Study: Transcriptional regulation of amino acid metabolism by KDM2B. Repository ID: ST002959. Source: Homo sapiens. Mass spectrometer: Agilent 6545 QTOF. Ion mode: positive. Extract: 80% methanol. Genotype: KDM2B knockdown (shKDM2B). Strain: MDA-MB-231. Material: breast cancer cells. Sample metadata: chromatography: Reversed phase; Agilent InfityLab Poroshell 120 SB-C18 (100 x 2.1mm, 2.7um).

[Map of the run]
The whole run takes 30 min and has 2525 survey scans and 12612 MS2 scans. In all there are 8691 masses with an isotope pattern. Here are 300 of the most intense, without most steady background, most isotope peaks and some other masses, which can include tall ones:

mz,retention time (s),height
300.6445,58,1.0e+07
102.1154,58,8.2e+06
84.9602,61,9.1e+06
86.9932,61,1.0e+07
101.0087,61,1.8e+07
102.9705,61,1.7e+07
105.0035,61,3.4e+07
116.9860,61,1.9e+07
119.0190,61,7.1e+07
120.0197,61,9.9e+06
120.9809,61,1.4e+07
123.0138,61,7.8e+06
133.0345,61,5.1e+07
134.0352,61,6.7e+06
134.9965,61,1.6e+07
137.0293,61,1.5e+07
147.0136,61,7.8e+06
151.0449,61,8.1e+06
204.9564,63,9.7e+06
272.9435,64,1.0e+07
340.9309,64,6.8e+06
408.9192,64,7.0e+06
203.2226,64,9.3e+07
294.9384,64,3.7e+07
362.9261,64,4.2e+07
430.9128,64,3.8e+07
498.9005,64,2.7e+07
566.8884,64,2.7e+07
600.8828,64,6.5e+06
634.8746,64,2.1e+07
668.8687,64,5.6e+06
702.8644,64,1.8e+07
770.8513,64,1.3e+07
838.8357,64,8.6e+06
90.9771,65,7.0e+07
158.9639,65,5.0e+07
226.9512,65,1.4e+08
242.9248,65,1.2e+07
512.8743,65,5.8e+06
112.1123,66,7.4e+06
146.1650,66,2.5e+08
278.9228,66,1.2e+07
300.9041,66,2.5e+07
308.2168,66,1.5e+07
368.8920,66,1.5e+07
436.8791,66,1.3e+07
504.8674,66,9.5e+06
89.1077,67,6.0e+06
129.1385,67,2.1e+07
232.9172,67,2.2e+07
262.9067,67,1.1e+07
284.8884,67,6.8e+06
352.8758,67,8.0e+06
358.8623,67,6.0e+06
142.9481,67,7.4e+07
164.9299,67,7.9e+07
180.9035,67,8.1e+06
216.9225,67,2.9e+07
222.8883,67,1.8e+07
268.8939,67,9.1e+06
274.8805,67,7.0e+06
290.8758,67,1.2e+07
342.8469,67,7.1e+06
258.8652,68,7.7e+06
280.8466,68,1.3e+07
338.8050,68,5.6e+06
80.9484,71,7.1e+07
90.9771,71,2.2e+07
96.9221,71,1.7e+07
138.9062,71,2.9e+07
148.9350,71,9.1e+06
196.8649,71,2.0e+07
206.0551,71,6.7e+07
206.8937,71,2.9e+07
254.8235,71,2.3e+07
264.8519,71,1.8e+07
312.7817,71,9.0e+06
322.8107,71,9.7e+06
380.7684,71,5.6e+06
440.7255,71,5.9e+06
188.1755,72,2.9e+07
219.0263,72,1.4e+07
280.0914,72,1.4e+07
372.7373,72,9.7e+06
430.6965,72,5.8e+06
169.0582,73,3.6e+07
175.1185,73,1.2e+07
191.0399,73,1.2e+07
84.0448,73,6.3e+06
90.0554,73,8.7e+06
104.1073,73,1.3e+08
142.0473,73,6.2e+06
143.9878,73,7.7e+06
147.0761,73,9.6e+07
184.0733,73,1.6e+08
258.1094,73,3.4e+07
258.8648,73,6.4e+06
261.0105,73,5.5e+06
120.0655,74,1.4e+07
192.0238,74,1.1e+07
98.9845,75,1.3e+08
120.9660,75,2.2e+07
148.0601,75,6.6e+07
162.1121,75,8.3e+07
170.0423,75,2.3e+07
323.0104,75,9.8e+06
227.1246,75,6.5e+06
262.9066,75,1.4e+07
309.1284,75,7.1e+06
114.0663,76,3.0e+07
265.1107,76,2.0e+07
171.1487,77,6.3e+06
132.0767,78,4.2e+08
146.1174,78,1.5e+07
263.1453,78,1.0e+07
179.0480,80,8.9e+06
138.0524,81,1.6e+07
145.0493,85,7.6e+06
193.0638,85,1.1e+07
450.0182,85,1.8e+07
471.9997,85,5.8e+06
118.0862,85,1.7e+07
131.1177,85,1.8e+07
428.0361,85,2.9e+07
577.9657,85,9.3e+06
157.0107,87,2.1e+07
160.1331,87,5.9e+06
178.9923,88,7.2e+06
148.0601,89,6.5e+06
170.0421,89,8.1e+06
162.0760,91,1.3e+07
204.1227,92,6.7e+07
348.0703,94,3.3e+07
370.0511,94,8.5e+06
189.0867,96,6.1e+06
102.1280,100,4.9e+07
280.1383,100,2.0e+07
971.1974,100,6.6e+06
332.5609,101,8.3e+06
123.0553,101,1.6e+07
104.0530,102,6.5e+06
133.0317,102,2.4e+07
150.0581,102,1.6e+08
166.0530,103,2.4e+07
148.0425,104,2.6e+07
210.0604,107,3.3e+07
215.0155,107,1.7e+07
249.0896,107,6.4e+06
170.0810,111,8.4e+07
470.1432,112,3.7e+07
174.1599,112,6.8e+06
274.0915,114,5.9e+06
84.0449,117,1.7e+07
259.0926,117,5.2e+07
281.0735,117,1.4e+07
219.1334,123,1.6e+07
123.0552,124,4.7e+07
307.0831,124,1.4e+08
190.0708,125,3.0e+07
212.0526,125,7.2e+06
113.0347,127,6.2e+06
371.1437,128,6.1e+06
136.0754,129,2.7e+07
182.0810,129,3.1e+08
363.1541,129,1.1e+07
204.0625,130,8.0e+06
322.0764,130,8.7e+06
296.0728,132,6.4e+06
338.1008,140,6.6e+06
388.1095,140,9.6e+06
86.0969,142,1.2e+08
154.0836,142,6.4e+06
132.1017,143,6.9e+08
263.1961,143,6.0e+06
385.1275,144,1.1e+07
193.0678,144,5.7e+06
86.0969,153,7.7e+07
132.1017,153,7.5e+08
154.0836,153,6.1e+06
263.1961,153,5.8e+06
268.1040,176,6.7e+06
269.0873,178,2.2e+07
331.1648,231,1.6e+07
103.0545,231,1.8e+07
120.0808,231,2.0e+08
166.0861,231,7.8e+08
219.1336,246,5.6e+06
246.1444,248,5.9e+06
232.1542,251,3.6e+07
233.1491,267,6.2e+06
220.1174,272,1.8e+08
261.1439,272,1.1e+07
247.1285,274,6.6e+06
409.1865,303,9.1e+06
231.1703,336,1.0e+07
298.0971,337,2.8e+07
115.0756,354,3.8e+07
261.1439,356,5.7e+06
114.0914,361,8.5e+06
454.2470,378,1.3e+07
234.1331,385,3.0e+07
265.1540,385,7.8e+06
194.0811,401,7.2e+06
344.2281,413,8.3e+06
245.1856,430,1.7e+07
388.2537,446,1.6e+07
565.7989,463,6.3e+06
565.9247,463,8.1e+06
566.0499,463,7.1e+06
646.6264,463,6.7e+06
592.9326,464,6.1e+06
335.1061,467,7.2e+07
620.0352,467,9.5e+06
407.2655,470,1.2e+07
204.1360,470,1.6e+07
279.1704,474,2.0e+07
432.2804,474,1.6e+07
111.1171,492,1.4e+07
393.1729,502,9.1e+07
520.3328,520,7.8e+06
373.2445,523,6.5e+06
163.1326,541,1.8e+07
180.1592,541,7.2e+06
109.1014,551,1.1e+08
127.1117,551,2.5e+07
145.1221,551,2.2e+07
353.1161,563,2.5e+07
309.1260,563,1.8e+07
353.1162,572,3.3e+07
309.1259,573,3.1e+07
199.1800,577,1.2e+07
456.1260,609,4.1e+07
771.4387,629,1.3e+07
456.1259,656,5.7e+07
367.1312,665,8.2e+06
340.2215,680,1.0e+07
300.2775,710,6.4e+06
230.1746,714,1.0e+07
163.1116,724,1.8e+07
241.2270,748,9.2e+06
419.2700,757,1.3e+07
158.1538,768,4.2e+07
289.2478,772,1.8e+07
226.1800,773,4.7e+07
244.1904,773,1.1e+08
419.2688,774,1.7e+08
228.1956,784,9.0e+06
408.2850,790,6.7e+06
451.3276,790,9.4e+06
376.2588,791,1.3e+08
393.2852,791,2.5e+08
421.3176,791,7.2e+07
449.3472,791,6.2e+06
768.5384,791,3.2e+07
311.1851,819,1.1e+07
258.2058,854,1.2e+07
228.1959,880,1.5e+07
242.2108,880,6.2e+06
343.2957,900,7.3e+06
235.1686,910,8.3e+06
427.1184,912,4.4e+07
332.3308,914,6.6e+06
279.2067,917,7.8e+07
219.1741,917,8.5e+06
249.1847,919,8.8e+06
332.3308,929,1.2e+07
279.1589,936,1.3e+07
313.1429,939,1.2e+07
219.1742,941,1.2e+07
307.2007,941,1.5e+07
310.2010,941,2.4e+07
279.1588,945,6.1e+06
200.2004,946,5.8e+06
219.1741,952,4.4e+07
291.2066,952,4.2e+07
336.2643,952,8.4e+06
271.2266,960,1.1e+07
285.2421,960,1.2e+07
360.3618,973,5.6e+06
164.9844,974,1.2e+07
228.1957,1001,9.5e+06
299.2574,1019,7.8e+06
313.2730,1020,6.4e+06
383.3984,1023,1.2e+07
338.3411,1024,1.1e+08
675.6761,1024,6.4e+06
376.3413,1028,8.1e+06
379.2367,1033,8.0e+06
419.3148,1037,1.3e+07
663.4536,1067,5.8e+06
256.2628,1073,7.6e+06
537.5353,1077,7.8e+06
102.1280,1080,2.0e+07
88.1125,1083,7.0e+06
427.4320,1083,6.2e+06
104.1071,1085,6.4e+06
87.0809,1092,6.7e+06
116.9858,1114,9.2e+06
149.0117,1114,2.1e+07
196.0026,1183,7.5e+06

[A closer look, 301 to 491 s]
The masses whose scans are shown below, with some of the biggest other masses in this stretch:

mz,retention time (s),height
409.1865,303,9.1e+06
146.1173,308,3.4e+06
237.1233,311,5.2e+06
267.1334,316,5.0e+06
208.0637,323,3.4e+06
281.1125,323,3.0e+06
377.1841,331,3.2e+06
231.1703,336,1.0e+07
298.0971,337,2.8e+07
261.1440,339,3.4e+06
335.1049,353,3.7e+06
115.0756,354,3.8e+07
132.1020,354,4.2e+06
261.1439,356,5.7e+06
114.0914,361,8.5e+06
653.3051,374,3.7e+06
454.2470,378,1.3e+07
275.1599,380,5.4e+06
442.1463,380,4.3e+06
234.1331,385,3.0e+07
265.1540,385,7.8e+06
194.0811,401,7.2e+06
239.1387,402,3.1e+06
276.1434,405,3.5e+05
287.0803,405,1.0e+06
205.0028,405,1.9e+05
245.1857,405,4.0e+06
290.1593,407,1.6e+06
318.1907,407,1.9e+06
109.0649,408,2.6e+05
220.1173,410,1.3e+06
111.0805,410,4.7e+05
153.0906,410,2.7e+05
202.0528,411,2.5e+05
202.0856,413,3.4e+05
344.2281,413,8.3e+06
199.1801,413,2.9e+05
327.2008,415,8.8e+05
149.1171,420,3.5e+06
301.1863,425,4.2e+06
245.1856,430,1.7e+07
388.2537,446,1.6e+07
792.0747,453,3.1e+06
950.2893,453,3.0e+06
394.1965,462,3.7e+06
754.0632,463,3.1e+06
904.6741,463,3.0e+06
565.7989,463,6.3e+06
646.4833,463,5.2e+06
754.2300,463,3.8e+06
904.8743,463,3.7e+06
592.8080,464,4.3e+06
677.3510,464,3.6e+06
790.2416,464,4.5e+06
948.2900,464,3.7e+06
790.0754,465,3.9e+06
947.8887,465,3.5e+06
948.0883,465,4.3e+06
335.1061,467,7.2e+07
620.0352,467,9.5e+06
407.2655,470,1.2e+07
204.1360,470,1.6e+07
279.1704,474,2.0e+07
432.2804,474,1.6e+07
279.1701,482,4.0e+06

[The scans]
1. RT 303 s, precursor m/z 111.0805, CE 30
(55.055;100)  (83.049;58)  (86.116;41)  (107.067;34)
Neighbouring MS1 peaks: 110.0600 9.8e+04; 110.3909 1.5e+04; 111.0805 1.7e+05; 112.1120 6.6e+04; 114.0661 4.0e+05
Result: Ion formula probably C7H11O+. Estimated probability 0.52.
Peaks: 55.055 = C4H7+; 83.049 = C5H7O+

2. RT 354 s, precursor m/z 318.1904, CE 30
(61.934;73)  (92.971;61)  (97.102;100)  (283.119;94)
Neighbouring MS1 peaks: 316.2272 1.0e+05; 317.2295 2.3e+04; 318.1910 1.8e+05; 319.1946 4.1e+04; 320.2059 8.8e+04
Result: Composition C15H28NO6+; not identified further. This scan alone may not settle the call. Some main peaks are unassigned, so the spectrum may be mixed.

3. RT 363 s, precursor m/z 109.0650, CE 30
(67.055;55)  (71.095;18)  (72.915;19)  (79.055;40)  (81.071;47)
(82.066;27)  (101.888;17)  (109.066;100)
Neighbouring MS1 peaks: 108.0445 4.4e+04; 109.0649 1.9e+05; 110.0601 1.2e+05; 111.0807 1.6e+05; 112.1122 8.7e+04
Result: C7H9O+; most likely C7H8O as [M+H]+. No structure assigned. This scan alone may not settle the call. Estimated probability 0.84.
Peaks: 67.055 = C5H7+; 79.055 = C6H7+; 81.071 = C6H9+; 109.066 = C7H9O+ (precursor)
Ranked candidates for C7H8O [M+H]+: Benzyl alcohol, OCc1ccccc1 (38%); tricyclo[4.1.0.02,7]hept-4-en-3-ol, OC1C=CC2C3C1C23 (7%); bicyclo[3.2.0]hepta-3,6-dien-2-ol, OC1C=CC2C=CC12 (5%); O-Cresol, Cc1ccccc1O (4%); other (46%)

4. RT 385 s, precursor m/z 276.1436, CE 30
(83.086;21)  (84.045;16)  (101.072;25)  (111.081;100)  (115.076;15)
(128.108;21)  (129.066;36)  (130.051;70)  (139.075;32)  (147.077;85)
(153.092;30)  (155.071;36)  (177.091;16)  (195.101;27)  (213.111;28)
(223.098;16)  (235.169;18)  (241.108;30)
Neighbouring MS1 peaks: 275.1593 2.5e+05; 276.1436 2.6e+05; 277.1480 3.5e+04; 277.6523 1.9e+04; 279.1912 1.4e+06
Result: Composition C12H22NO6+; not identified further. Estimated probability 0.93.
Peaks: 83.086 = C6H11+; 111.081 = C7H11O+; 115.076 = C6H11O2+; 139.075 = C8H11O2+; 153.092 = C9H13O2+; 155.071 = C8H11O3+; 177.091 = C11H13O2+; 223.098 = C12H15O4+; 241.108 = C12H17O5+

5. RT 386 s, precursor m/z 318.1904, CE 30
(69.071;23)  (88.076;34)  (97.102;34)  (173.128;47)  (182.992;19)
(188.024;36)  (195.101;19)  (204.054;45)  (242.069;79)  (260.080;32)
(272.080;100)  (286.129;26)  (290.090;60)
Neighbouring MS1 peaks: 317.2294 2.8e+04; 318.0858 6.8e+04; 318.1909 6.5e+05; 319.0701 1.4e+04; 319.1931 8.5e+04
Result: Ion formula probably C15H28NO6+. This scan alone may not settle the call. Some main peaks are unassigned, so the spectrum may be mixed.

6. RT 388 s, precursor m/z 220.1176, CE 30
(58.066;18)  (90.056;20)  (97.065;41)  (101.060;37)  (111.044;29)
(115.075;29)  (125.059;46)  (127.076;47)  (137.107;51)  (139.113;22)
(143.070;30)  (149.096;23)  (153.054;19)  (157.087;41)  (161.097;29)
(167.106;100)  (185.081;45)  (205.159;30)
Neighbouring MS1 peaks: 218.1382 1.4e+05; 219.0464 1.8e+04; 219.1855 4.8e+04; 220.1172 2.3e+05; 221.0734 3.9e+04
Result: C9H18NO5+; most likely C9H14O5 as [M+NH4]+. No structure assigned. Estimated probability 0.96.
Peaks: 97.065 = C6H9O+; 101.060 = C5H9O2+; 111.044 = C6H7O2+; 115.075 = C6H11O2+; 125.059 = C7H9O2+; 127.076 = C7H11O2+; 143.070 = C7H11O3+; 153.054 = C8H9O3+; 157.087 = C8H13O3+; 185.081 = C9H13O4+

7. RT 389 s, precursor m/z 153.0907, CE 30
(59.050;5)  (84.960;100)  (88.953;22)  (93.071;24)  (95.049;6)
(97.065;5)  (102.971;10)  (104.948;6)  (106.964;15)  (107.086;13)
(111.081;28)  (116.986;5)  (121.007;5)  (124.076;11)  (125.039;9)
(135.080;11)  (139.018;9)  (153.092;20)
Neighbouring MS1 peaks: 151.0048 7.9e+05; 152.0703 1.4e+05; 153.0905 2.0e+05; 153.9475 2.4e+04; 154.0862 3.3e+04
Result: C9H13O2+; most likely C9H12O2 as [M+H]+. No structure assigned. Some main peaks are unassigned, so the spectrum may be mixed.

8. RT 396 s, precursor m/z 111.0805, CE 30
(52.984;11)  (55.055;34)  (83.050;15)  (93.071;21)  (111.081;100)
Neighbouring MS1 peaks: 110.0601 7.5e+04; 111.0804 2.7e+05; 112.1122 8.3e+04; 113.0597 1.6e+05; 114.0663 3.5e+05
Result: Ion formula probably C7H11O+. Estimated probability 0.89.
Peaks: 55.055 = C4H7+; 83.050 = C5H7O+; 93.071 = C7H9+; 111.081 = C7H11O+ (precursor)
Ranked candidates for C7H10O [M+H]+: 6-ethenyl-3,6-dihydro-2H-pyran, C=CC1C=CCCO1 (10%); 4-methylhexa-1,4-dien-3-one, C=CC(=O)C(C)=CC (4%); hepta-1,4-dien-3-one, C=CC(=O)C=CCC (3%); other (83%)

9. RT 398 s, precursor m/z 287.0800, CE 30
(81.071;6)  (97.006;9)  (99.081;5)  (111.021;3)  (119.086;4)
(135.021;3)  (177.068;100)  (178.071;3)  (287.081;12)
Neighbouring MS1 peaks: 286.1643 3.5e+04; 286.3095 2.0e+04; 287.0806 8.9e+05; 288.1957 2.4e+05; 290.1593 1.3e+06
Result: [M+H]+ of C9H20O6P2, probably CCC1(COP(C)(=O)OC)COP(C)(=O)OC1. Estimated probability 0.78. Class: Organooxygen compounds.
Peaks: 81.071 = C6H9+; 97.006 = CH6O3P+; 99.081 = C6H11O+; 177.068 = C7H14O3P+ (piece *CC1(CC)COP(C)(=O)OC1); 287.081 = C9H21O6P2+ (precursor)
Ranked candidates for C9H20O6P2 [M+H]+: CCC1(COP(C)(=O)OC)COP(C)(=O)OC1 (78%); other (22%)

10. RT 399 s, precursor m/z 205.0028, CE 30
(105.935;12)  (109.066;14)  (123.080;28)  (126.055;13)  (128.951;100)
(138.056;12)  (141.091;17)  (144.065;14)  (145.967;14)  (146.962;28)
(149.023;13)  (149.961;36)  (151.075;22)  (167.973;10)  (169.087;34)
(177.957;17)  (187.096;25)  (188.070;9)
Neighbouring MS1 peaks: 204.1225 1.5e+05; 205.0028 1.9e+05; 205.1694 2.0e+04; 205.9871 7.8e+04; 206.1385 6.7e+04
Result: Reads as iron adduct ion (FeC5H11NO4+). Estimated probability 0.96.

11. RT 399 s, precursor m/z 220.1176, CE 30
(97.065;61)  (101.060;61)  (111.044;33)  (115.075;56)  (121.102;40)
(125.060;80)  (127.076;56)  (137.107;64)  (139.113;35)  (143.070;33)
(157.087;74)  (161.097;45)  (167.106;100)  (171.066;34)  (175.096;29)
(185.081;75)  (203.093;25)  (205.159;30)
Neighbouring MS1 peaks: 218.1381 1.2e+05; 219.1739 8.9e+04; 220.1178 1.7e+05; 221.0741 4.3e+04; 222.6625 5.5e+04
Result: Composition C9H18NO5+; not identified further. Estimated probability 0.99.
Peaks: 97.065 = C6H9O+; 101.060 = C5H9O2+; 111.044 = C6H7O2+; 115.075 = C6H11O2+; 125.060 = C7H9O2+; 127.076 = C7H11O2+; 143.070 = C7H11O3+; 157.087 = C8H13O3+; 171.066 = C8H11O4+; 185.081 = C9H13O4+; 203.093 = C9H15O5+

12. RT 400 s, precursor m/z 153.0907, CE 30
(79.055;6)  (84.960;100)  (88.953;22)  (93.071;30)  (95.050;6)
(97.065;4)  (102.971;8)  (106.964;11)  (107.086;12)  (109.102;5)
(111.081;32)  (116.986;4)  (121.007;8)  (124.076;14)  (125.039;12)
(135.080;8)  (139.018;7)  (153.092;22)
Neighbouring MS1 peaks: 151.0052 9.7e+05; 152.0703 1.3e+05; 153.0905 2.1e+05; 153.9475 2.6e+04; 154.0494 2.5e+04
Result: C9H13O2+; most likely C9H12O2 as [M+H]+. No structure assigned. Some main peaks are unassigned, so the spectrum may be mixed.

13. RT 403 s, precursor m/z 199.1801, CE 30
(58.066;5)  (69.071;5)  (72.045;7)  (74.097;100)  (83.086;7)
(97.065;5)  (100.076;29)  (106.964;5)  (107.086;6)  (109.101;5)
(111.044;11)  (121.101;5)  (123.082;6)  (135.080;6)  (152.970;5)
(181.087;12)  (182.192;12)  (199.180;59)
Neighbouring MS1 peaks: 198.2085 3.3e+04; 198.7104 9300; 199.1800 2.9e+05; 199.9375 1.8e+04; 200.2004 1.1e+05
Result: C11H23N2O+; most likely C11H22N2O as [M+H]+. No structure assigned. Estimated probability 0.90.
Peaks: 58.066 = C3H8N+; 69.071 = C5H9+; 72.045 = C3H6NO+; 74.097 = C4H12N+; 83.086 = C6H11+; 97.065 = C6H9O+; 100.076 = C5H10NO+; 107.086 = C8H11+; 109.101 = C8H13+; 121.101 = C9H13+; 199.180 = C11H23N2O+ (precursor)
Ranked candidates for C11H22N2O [M+H]+: 3-cyclohexyl-1,1-diethylurea, CCN(CC)C(=O)NC1CCCCC1 (42%); 3-(cyclopentylmethyl)-1,1-diethylurea, CCN(CC)C(=O)NCC1CCCC1 (6%); other (52%)

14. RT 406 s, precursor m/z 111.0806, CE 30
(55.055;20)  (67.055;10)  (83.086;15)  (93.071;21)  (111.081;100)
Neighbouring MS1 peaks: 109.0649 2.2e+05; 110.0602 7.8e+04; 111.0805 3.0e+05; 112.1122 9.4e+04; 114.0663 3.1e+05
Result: C7H11O+; most likely C7H10O as [M+H]+. No structure assigned. Estimated probability 0.82.
Peaks: 55.055 = C4H7+; 67.055 = C5H7+; 83.086 = C6H11+; 93.071 = C7H9+; 111.081 = C7H11O+ (precursor)

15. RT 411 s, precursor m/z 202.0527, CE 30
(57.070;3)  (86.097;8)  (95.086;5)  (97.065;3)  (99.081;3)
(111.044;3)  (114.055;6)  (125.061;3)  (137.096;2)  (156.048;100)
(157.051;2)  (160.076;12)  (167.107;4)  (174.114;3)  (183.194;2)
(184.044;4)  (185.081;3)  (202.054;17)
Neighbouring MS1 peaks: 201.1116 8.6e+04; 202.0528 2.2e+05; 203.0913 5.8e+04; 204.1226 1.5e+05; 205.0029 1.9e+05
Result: C8H12NO3S+; most likely C8H11NO3S as [M+H]+. No structure assigned. Estimated probability 0.89.
Peaks: 86.097 = C5H12N+; 95.086 = C7H11+; 114.055 = C5H8NO2+; 156.048 = C7H10NOS+; 202.054 = C8H12NO3S+ (precursor)

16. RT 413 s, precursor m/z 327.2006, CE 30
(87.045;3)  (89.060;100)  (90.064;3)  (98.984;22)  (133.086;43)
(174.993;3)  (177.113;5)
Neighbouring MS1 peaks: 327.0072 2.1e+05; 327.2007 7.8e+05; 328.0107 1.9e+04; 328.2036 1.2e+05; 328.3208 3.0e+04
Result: Best structure, with high confidence: heptaethylene glycol, OCCOCCOCCOCCOCCOCCOCCO (C14H30O8, [M+H]+). Estimated probability 0.97. Class: Organooxygen compounds.
Peaks: 89.060 = C4H9O2+ (piece *CCOCCO); 133.086 = C6H13O3+ (piece *CCOCCOCCO); 177.113 = C8H17O4+ (piece *CCOCCOCCOCCO)
Ranked candidates for C14H30O8 [M+H]+: heptaethylene glycol, OCCOCCOCCOCCOCCOCCOCCO (97%); other (3%)

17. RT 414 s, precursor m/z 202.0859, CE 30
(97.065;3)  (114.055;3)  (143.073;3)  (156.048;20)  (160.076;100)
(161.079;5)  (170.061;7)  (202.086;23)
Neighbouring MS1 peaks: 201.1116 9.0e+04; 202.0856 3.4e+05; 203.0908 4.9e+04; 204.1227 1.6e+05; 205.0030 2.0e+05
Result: Composition C12H12NO2+; not identified further. Estimated probability 0.99.
Peaks: 160.076 = C10H10NO+; 170.061 = C11H8NO+; 202.086 = C12H12NO2+ (precursor)

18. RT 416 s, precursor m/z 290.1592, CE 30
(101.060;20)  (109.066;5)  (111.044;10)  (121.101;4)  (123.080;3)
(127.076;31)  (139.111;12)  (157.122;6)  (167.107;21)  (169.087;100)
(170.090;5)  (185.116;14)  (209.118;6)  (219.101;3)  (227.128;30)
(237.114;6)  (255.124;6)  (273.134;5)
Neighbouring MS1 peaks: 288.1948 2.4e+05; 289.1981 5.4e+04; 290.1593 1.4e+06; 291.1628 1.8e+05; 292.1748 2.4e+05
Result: C13H24NO6+; most likely C13H20O6 as [M+NH4]+. No structure assigned. Estimated probability 0.92.
Peaks: 101.060 = C5H9O2+; 109.066 = C7H9O+; 111.044 = C6H7O2+; 121.101 = C9H13+; 127.076 = C7H11O2+; 157.122 = C9H17O2+; 167.107 = C10H15O2+; 169.087 = C9H13O3+; 209.118 = C12H17O3+; 255.124 = C13H19O5+; 273.134 = C13H21O6+
Ranked candidates for C13H20O6 [M+NH4]+: 6,8-dioxotridecanedioic acid, O=C(O)CCCCC(=O)CC(=O)CCCCC(=O)O (5%); CCC1CC(=O)OC(C)CC(=O)OC(C)CC(=O)O1 (3%); CC(C)(CC(=O)CC(=O)CC(C)(C)C(=O)O)C(=O)O (in silico) (3%); other (89%)

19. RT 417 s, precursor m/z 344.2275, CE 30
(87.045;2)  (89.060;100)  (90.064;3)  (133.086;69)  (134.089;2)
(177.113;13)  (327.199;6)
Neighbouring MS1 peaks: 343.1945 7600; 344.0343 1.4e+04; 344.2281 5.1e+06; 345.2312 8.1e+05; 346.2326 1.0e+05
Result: Elutes with scan 16, and together they fit one molecule, C14H30O8, as [M+H]+ there and [M+NH4]+ here. Best structure, with high confidence: heptaethylene glycol, OCCOCCOCCOCCOCCOCCOCCO (C14H30O8, [M+NH4]+). Estimated probability 0.96.
Peaks: 89.060 = C4H9O2+ (piece *CCOCCO); 133.086 = C6H13O3+ (piece *CCOCCOCCO); 177.113 = C8H17O4+ (piece *CCOCCOCCOCCO)
Ranked candidates for C14H30O8 [M+NH4]+: heptaethylene glycol, OCCOCCOCCOCCOCCOCCOCCO (96%); other (4%)

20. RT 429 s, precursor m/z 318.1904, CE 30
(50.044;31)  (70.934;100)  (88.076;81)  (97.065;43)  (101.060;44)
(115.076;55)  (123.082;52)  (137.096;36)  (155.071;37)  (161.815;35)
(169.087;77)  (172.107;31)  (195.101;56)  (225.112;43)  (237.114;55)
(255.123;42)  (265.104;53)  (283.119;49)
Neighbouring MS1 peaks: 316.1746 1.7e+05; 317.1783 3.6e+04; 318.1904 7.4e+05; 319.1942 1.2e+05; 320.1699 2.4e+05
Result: Ion formula probably C15H28NO6+. This scan alone may not settle the call. Estimated probability 0.82.
Peaks: 88.076 = C4H10NO+; 97.065 = C6H9O+; 101.060 = C5H9O2+; 115.076 = C6H11O2+; 123.082 = C8H11O+; 137.096 = C9H13O+; 155.071 = C8H11O3+; 169.087 = C9H13O3+; 225.112 = C12H17O4+; 237.114 = C13H17O4+; 255.123 = C13H19O5+
Ranked candidates: COCCOCOCCNCCOC(=O)C1CC2CCC1O2 as [M+H]+ (14%); 6-(6-prop-2-enoyloxyhexanoyloxy)hexanoic acid, C=CC(=O)OCCCCCC(=O)OCCCCCC(=O)O as [M+NH4]+ (3%); other (83%)

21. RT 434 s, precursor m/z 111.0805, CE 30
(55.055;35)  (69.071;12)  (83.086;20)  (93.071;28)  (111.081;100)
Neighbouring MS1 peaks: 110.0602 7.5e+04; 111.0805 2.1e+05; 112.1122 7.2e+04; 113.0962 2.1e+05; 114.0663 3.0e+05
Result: C7H11O+; most likely C7H10O as [M+H]+. No structure assigned. Estimated probability 0.82.
Peaks: 55.055 = C4H7+; 69.071 = C5H9+; 83.086 = C6H11+; 93.071 = C7H9+; 111.081 = C7H11O+ (precursor)
Ranked candidates for C7H10O [M+H]+: 2-methylhexa-2,4-dienal, CC=CC=C(C)C=O (6%); 3-cyclohexene-1-carboxaldehyde, O=CC1CC=CCC1 (6%); hepta-3,5-dienal, CC=CC=CCC=O (3%); other (85%)

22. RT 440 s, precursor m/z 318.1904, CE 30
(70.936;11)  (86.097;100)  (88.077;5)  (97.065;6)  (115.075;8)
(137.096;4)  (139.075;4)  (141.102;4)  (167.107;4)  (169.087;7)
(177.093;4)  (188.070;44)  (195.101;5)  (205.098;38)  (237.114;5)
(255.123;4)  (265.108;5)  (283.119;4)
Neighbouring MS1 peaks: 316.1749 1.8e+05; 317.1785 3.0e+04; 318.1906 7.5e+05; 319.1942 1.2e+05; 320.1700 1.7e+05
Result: Ion formula probably C15H28NO6+. This scan alone may not settle the call. Estimated probability 0.69.
Peaks: 86.097 = C5H12N+; 88.077 = C4H10NO+; 97.065 = C6H9O+; 115.075 = C6H11O2+; 137.096 = C9H13O+; 139.075 = C8H11O2+; 167.107 = C10H15O2+; 169.087 = C9H13O3+; 237.114 = C13H17O4+; 255.123 = C13H19O5+

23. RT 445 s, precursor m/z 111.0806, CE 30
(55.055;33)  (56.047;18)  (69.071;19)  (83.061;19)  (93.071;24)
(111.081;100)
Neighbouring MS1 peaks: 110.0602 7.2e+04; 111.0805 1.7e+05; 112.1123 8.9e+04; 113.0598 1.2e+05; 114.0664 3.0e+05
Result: Composition C7H11O+; not identified further. Estimated probability 0.98.
Peaks: 55.055 = C4H7+; 69.071 = C5H9+; 93.071 = C7H9+; 111.081 = C7H11O+ (precursor)

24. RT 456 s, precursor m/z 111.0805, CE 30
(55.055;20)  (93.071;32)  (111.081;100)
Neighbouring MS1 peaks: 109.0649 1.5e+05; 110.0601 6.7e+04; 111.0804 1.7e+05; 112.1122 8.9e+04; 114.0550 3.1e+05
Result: Ion formula probably C7H11O+. Estimated probability 0.83.
Peaks: 55.055 = C4H7+; 93.071 = C7H9+; 111.081 = C7H11O+ (precursor)

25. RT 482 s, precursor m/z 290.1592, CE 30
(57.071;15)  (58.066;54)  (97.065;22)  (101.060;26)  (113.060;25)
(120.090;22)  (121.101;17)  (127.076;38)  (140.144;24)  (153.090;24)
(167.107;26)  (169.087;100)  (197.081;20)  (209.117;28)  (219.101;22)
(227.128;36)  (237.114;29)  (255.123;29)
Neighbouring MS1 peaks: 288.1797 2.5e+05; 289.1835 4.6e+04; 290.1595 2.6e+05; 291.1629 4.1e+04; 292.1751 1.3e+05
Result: Composition C13H24NO6+; not identified further. Estimated probability 0.99.
Peaks: 57.071 = C4H9+; 97.065 = C6H9O+; 101.060 = C5H9O2+; 113.060 = C6H9O2+; 121.101 = C9H13+; 127.076 = C7H11O2+; 167.107 = C10H15O2+; 169.087 = C9H13O3+; 209.117 = C12H17O3+; 227.128 = C12H19O4+; 237.114 = C13H17O4+; 255.123 = C13H19O5+

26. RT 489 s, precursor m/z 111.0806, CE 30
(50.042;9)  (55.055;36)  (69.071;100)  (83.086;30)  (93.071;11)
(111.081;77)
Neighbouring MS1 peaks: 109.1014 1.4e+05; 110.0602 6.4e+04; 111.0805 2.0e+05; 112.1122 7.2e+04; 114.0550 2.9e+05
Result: Composition C7H11O+; not identified further. May be an in-source fragment. Estimated probability 1.00.
Peaks: 55.055 = C4H7+; 69.071 = C5H9+; 83.086 = C6H11+; 93.071 = C7H9+; 111.081 = C7H11O+ (precursor)

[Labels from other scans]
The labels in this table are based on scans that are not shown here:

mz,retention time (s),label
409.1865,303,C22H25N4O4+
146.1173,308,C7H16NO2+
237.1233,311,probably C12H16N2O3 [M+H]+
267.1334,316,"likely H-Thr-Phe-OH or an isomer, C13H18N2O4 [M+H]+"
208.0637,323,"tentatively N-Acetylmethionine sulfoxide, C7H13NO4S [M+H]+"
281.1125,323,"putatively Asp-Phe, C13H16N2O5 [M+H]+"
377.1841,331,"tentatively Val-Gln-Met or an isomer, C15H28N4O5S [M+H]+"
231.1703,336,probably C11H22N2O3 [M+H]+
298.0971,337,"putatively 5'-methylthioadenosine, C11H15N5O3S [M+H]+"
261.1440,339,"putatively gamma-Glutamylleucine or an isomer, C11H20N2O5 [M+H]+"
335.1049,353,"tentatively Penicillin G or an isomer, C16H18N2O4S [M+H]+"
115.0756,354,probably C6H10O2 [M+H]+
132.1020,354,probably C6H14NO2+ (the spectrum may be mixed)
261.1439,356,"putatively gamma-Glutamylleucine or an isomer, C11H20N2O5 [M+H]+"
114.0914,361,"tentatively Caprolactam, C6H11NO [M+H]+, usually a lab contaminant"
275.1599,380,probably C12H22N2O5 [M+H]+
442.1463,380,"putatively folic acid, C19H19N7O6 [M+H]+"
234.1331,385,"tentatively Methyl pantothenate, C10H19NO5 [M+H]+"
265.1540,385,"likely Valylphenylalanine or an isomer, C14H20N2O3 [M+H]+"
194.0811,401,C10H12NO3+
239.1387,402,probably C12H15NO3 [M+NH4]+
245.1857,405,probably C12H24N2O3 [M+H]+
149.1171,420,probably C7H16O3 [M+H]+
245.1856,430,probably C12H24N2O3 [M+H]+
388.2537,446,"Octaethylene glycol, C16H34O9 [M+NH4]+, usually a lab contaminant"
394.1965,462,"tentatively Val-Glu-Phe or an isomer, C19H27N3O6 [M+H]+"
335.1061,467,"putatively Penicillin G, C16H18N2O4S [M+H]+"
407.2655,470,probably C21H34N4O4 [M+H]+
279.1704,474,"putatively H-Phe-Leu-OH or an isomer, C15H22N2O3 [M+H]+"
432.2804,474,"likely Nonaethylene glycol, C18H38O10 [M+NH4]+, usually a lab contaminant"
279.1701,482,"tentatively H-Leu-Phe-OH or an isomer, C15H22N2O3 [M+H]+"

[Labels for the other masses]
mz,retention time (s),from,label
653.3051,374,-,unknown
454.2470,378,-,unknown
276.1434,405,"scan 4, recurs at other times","C12H22NO6+ (perhaps background, or a peak's tail)"
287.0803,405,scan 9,"likely CCC1(COP(C)(=O)OC)COP(C)(=O)OC1, C9H20O6P2 [M+H]+, usually a lab contaminant"
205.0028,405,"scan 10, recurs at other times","probably an iron adduct ion (perhaps background, or a peak's tail)"
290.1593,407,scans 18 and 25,probably C13H20O6 [M+NH4]+
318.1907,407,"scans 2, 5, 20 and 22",probably C15H28NO6+ (the spectrum may be mixed)
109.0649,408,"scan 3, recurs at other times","probably C7H8O [M+H]+ (perhaps background, or a peak's tail)"
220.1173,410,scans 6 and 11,probably C9H14O5 [M+NH4]+
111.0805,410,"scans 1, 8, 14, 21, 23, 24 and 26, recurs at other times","probably C7H10O [M+H]+ (perhaps background, or a peak's tail)"
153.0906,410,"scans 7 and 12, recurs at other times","probably C9H12O2 [M+H]+ (the spectrum may be mixed) (perhaps background, or a peak's tail)"
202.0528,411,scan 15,probably C8H11NO3S [M+H]+
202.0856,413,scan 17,C12H12NO2+
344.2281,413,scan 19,"heptaethylene glycol, C14H30O8 [M+NH4]+, usually a lab contaminant"
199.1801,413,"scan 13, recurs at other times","probably C11H22N2O [M+H]+ (perhaps background, or a peak's tail)"
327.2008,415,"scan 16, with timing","probably [M+H]+ of the molecule that gives 344.2281 (heptaethylene glycol), usually a lab contaminant"
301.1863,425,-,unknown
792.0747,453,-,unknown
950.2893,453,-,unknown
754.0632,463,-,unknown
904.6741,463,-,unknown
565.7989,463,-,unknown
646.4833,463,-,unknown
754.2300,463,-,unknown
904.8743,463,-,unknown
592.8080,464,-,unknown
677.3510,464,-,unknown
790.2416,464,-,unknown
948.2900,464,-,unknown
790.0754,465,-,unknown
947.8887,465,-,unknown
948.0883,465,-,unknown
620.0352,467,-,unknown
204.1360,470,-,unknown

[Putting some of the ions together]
- At 413 s, 2 masses probably come from one molecule, heptaethylene glycol (C14H30O8), usually a lab contaminant: 344.2281 [M+NH4]+ and 327.2008 [M+H]+.